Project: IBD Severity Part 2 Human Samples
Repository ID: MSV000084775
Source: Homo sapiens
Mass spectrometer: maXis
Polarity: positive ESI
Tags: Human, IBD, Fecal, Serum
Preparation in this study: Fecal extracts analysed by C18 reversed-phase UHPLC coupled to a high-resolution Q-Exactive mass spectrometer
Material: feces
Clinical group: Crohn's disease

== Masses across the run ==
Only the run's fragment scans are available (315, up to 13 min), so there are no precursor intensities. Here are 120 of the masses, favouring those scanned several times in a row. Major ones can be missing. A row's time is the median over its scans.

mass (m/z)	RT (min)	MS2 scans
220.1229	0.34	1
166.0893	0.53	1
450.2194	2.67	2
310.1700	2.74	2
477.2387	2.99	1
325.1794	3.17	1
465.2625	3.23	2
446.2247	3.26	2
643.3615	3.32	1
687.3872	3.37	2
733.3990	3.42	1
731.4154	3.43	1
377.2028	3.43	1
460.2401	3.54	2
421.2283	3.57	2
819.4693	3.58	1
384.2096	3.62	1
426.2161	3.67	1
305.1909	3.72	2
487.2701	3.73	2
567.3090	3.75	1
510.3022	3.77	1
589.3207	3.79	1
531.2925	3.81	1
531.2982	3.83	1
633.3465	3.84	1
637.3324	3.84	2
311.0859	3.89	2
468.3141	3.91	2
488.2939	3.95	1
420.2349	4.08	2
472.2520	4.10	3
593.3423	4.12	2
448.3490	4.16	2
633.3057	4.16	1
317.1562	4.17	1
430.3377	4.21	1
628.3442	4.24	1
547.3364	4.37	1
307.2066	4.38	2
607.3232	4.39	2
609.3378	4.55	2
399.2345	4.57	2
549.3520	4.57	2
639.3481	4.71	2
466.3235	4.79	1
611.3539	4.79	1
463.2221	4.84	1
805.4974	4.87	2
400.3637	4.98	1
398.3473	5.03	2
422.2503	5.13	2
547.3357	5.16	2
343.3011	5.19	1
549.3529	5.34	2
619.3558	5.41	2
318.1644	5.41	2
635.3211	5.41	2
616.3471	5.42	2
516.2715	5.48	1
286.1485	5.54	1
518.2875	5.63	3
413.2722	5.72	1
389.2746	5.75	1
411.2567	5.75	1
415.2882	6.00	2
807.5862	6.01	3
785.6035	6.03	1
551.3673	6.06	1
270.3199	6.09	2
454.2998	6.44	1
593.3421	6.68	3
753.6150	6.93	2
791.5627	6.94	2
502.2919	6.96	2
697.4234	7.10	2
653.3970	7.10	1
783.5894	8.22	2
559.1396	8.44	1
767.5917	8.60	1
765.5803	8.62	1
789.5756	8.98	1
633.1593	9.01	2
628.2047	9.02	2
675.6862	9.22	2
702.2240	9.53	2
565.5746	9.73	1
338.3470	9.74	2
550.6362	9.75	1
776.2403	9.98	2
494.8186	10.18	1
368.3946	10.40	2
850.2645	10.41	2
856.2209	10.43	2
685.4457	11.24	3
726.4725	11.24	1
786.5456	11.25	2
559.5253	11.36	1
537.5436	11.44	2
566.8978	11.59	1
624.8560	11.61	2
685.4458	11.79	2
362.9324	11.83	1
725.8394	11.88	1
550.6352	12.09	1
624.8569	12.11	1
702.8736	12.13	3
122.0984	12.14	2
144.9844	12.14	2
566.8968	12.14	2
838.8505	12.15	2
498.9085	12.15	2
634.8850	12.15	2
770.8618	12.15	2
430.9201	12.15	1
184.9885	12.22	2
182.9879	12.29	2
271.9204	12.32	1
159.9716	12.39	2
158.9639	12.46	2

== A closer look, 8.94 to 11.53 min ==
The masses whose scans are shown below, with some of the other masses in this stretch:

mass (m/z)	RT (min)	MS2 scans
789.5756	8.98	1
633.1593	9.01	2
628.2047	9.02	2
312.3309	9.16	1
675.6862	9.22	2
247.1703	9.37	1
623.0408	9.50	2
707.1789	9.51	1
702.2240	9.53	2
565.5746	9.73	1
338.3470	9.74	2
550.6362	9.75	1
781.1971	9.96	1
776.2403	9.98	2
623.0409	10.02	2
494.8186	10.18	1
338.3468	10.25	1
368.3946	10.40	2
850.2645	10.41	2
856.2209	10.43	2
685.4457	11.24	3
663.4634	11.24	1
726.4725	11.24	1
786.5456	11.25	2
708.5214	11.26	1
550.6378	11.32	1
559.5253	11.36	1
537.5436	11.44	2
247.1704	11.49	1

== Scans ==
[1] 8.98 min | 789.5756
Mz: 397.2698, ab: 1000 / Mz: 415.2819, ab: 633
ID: Ion C48H78NaO7+, likely [M+Na]+ of C48H78O7; structure open. Another ion of the same compound would help confirm this.

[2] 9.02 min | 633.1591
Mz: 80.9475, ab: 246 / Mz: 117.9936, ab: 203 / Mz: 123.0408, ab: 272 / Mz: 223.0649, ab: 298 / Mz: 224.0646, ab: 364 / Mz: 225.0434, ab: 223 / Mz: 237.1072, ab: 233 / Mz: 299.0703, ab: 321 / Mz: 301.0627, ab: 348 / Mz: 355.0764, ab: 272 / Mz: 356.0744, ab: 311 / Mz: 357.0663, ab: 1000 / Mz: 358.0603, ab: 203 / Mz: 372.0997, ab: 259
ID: Likely siloxane background ion. This scan alone may not settle the call.

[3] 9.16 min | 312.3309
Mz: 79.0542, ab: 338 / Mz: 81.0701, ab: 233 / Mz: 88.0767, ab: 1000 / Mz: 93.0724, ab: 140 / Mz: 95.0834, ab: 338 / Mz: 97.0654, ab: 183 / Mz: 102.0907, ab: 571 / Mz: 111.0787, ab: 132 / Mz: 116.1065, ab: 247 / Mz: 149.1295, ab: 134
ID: Tentative composition C20H42NO+. This scan alone may not settle the call.
Candidates for C20H41NO [M+H]+, with the chance of each: 15% Icosanamide, CCCCCCCCCCCCCCCCCCCC(N)=O | 3% amylamine-C15:0, CCCCCCCCCCCCCCC(=O)NCCCCC | 82% something else
Assigned peaks: m/z 79.0542 C6H7+ | m/z 81.0701 C6H9+ | m/z 88.0767 C4H10NO+ | m/z 95.0834 C7H11+ | m/z 97.0654 C6H9O+ | m/z 102.0907 C5H12NO+ | m/z 111.0787 C7H11O+ | m/z 116.1065 C6H14NO+

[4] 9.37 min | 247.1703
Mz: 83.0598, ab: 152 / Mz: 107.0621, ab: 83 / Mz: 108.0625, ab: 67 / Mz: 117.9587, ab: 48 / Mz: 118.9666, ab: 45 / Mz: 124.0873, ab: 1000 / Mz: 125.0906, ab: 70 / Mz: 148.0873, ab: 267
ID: Tentative composition C12H19N6+.
Assigned peaks: m/z 83.0598 C4H7N2+ | m/z 124.0873 C6H10N3+ | m/z 148.0873 C8H10N3+

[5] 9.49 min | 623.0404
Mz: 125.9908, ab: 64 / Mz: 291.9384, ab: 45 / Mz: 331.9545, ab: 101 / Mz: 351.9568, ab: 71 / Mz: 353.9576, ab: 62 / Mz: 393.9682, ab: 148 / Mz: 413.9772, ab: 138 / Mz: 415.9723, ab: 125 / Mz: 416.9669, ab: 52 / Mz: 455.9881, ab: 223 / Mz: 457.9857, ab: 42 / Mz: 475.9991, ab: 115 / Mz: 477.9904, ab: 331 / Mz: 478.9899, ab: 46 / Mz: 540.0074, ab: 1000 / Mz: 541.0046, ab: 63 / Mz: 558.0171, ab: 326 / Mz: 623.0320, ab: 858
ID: Likely inorganic or metal-containing ion. This scan alone may not settle the call.

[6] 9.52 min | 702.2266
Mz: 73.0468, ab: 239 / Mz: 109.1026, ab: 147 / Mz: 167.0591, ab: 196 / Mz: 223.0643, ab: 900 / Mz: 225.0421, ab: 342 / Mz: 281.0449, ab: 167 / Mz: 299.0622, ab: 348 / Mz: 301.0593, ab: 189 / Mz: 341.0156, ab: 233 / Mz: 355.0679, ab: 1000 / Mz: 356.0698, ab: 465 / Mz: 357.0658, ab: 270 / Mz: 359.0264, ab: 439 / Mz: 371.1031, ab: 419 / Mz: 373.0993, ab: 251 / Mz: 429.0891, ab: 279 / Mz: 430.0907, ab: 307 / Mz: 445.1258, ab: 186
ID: Likely siloxane background ion.

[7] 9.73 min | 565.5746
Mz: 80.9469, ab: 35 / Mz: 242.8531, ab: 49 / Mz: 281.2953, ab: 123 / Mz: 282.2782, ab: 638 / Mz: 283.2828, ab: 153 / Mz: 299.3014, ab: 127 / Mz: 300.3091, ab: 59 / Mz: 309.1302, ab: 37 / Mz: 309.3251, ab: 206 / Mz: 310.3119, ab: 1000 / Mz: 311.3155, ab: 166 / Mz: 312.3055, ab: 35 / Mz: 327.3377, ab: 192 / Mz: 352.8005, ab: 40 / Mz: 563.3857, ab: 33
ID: Likely N-[2-(hexadecanoylamino)ethyl]octadecanamide, CCCCCCCCCCCCCCCCCC(=O)NCCNC(=O)CCCCCCCCCCCCCCC or a close isomer (C36H72N2O2, [M+H]+). Likely class: Fatty Acyls.
Assigned peaks: m/z 281.2953 C18H37N2+ | m/z 282.2782 C18H36NO+ | m/z 299.3014 C18H39N2O+ | m/z 309.3251 C20H41N2+ | m/z 310.3119 C20H40NO+ | m/z 327.3377 C20H43N2O+

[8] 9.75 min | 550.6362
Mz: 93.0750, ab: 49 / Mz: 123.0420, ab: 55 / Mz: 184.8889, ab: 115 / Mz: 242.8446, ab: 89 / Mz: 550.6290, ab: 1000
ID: Likely inorganic or metal-containing ion.

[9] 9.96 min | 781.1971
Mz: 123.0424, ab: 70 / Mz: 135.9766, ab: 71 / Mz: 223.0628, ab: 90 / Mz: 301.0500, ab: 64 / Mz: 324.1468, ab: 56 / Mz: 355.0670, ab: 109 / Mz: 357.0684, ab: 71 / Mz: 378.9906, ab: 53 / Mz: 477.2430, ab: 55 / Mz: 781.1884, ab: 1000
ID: Likely siloxane background ion. This scan alone may not settle the call.

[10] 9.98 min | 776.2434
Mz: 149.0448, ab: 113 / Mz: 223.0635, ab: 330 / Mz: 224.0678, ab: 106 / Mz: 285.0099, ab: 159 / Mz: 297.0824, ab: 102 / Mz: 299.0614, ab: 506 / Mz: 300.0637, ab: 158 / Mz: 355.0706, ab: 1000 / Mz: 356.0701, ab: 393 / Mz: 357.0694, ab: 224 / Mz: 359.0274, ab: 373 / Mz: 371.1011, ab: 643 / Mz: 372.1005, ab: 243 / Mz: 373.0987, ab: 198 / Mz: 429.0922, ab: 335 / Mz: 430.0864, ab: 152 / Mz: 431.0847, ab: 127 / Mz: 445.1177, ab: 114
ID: Likely siloxane background ion.

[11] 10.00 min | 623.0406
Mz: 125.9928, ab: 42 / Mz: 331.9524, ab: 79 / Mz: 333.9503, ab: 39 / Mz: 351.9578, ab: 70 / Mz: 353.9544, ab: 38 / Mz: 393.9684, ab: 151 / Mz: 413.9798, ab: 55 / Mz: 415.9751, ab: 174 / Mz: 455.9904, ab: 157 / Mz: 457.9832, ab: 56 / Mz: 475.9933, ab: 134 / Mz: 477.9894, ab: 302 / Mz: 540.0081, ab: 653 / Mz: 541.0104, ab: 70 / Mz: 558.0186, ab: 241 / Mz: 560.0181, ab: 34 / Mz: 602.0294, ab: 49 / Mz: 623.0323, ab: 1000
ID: Likely inorganic or metal-containing ion. This scan alone may not settle the call.

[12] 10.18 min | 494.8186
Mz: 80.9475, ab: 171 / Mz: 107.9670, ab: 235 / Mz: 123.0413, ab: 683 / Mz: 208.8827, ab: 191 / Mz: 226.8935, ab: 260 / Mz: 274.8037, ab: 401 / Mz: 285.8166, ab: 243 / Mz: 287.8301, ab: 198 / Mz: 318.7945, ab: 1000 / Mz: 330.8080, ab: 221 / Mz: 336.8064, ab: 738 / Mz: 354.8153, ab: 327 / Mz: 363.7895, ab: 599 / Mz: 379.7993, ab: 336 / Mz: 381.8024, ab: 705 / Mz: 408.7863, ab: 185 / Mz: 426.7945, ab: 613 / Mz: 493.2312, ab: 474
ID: Likely inorganic or metal-containing ion.

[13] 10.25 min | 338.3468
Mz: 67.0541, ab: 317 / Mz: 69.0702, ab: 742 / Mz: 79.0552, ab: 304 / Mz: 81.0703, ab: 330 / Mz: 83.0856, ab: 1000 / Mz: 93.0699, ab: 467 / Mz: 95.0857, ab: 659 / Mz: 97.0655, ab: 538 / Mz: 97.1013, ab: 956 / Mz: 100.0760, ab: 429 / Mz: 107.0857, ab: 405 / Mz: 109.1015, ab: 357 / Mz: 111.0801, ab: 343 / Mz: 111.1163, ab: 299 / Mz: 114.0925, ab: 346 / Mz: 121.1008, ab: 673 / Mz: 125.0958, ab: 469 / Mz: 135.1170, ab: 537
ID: Ion C22H44NO+, likely [M+H]+ of C22H43NO; structure open. This scan alone may not settle the call.
Assigned peaks: m/z 67.0541 C5H7+ | m/z 69.0702 C5H9+ | m/z 79.0552 C6H7+ | m/z 81.0703 C6H9+ | m/z 83.0856 C6H11+ | m/z 93.0699 C7H9+ | m/z 95.0857 C7H11+ | m/z 97.0655 C6H9O+ | m/z 97.1013 C7H13+ | m/z 100.0760 C5H10NO+ | m/z 107.0857 C8H11+ | m/z 109.1015 C8H13+ | m/z 111.0801 C7H11O+ | m/z 111.1163 C8H15+ | m/z 114.0925 C6H12NO+ | m/z 121.1008 C9H13+ | m/z 125.0958 C8H13O+ | m/z 135.1170 C10H15+

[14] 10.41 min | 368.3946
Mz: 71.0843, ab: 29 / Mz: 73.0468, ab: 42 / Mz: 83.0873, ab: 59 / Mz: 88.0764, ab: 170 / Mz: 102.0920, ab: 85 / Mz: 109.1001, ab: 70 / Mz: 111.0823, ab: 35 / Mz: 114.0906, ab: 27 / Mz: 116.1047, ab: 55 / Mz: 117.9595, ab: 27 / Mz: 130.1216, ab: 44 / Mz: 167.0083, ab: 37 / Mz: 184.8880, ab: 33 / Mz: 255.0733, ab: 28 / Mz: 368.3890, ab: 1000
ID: Tentative composition C24H50NO+. This scan alone may not settle the call.
Candidates for C24H49NO [M+H]+, with the chance of each: 34% 4-icosylmorpholine, CCCCCCCCCCCCCCCCCCCCN1CCOCC1 | 66% something else
Assigned peaks: m/z 71.0843 C5H11+ | m/z 88.0764 C4H10NO+ | m/z 102.0920 C5H12NO+ | m/z 109.1001 C8H13+ | m/z 114.0906 C6H12NO+ | m/z 116.1047 C6H14NO+ | m/z 130.1216 C7H16NO+ | m/z 368.3890 precursor

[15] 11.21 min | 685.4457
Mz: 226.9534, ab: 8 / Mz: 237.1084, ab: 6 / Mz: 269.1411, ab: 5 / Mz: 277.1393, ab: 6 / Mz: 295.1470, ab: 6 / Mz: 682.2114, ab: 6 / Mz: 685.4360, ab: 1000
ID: Tentative composition C42H63NaO4P+. Another ion of the same compound would help confirm this.

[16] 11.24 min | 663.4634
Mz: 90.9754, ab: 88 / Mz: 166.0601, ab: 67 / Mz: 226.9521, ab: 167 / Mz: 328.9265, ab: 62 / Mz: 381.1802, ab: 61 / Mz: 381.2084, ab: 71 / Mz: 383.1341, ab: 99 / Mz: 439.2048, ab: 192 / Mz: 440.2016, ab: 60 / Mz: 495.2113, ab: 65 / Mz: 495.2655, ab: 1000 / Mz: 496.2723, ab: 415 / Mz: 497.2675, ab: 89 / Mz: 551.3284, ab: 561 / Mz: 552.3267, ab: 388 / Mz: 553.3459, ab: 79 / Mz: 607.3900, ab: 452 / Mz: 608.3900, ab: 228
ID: [M+H]+ of C42H63O4P, probably Tris(2,4-di-tert-butylphenyl)phosphate, CC(C)(C)c1ccc(OP(=O)(Oc2ccc(C(C)(C)C)cc2C(C)(C)C)Oc2ccc(C(C)(C)C)cc2C(C)(C)C)c(C(C)(C)C)c1. Likely class: Organic phosphoric acids and derivatives.
Candidates for C42H63O4P [M+H]+, with the chance of each: 82% Tris(2,4-di-tert-butylphenyl)phosphate, CC(C)(C)c1ccc(OP(=O)(Oc2ccc(C(C)(C)C)cc2C(C)(C)C)Oc2ccc(C(C)(C)C)cc2C(C)(C)C)c(C(C)(C)C)c1 | 18% something else
Assigned peaks: m/z 383.1341 C22H24O4P+ | m/z 439.2048 C26H32O4P+ | m/z 495.2655 C30H40O4P+ | m/z 551.3284 C34H48O4P+ | m/z 553.3459 C34H50O4P+ | m/z 607.3900 C38H56O4P+

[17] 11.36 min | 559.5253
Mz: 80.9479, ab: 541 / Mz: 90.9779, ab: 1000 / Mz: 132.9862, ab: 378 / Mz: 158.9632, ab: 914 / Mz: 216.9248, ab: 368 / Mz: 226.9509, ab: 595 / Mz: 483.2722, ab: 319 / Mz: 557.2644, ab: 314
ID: Likely inorganic or metal-containing ion.

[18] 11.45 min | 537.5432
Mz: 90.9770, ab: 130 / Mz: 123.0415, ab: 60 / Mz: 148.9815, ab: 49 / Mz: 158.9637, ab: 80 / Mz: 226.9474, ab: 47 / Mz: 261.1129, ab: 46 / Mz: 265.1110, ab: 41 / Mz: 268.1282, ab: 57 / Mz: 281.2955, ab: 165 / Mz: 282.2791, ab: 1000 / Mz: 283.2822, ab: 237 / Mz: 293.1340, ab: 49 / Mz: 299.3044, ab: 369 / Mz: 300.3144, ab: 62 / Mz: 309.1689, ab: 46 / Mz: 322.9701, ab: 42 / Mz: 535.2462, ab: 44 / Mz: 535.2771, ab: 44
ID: [M+H]+ of C34H68N2O2; a weak lead is N-[2-(hexadecanoylamino)ethyl]hexadecanamide, CCCCCCCCCCCCCCCC(=O)NCCNC(=O)CCCCCCCCCCCCCCC or something close to it. Likely class: Fatty Acyls.
Assigned peaks: m/z 123.0415 C7H7O2+ | m/z 281.2955 C18H37N2+ | m/z 282.2791 C18H36NO+ | m/z 299.3044 C18H39N2O+

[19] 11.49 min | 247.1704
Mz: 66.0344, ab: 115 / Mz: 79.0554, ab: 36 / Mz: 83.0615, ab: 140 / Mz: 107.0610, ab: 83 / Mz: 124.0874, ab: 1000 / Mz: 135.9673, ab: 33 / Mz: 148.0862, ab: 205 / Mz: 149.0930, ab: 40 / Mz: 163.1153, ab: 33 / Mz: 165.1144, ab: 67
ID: Tentative composition C12H19N6+.
Assigned peaks: m/z 66.0344 C4H4N+ | m/z 83.0615 C4H7N2+ | m/z 107.0610 C6H7N2+ | m/z 124.0874 C6H10N3+ | m/z 148.0862 C8H10N3+ | m/z 165.1144 C8H13N4+

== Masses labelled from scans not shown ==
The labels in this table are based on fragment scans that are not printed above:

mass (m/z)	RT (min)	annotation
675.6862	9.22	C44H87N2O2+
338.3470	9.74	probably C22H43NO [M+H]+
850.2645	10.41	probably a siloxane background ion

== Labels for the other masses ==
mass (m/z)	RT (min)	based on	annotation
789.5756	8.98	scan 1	probably C48H78O7 [M+Na]+
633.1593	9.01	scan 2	probably a siloxane background ion
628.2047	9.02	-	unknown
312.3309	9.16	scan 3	tentatively C20H42NO+
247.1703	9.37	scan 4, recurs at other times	tentatively C12H19N6+ (perhaps background, or a peak's tail)
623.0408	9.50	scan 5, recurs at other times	probably an inorganic or metal-containing ion (perhaps background, or a peak's tail)
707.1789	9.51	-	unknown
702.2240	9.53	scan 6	probably a siloxane background ion
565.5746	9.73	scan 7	likely N-[2-(hexadecanoylamino)ethyl]octadecanamide or an isomer, C36H72N2O2 [M+H]+, usually a lab contaminant
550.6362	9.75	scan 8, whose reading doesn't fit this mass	unknown
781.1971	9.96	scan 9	probably a siloxane background ion
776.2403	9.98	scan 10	probably a siloxane background ion
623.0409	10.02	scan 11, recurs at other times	probably an inorganic or metal-containing ion (perhaps background, or a peak's tail)
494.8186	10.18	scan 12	probably an inorganic or metal-containing ion
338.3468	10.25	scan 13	probably C22H43NO [M+H]+
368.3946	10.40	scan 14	tentatively C24H50NO+
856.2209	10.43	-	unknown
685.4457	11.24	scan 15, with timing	probably [M+Na]+ of the molecule that gives 663.4634 (likely Tris(2,4-di-tert-butylphenyl)phosphate), usually a lab contaminant
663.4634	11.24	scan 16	likely Tris(2,4-di-tert-butylphenyl)phosphate, C42H63O4P [M+H]+, usually a lab contaminant
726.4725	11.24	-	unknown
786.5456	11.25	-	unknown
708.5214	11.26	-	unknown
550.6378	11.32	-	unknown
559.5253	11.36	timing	probably [M+Na]+ of the molecule that gives 537.5436 (tentatively N-[2-(hexadecanoylamino)ethyl]hexadecanamide or an isomer), usually a lab contaminant
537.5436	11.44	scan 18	tentatively N-[2-(hexadecanoylamino)ethyl]hexadecanamide or an isomer, C34H68N2O2 [M+H]+, usually a lab contaminant
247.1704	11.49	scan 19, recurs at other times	tentatively C12H19N6+ (perhaps background, or a peak's tail)

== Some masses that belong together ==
- At 11.24 min, 2 masses probably come from one molecule, likely Tris(2,4-di-tert-butylphenyl)phosphate (C42H63O4P), usually a lab contaminant: 663.4634 [M+H]+ and 685.4457 [M+Na]+.
- At 11.44 min, 2 masses probably come from one molecule, tentatively N-[2-(hexadecanoylamino)ethyl]hexadecanamide or an isomer (C34H68N2O2), usually a lab contaminant: 537.5436 [M+H]+ and 559.5253 [M+Na]+.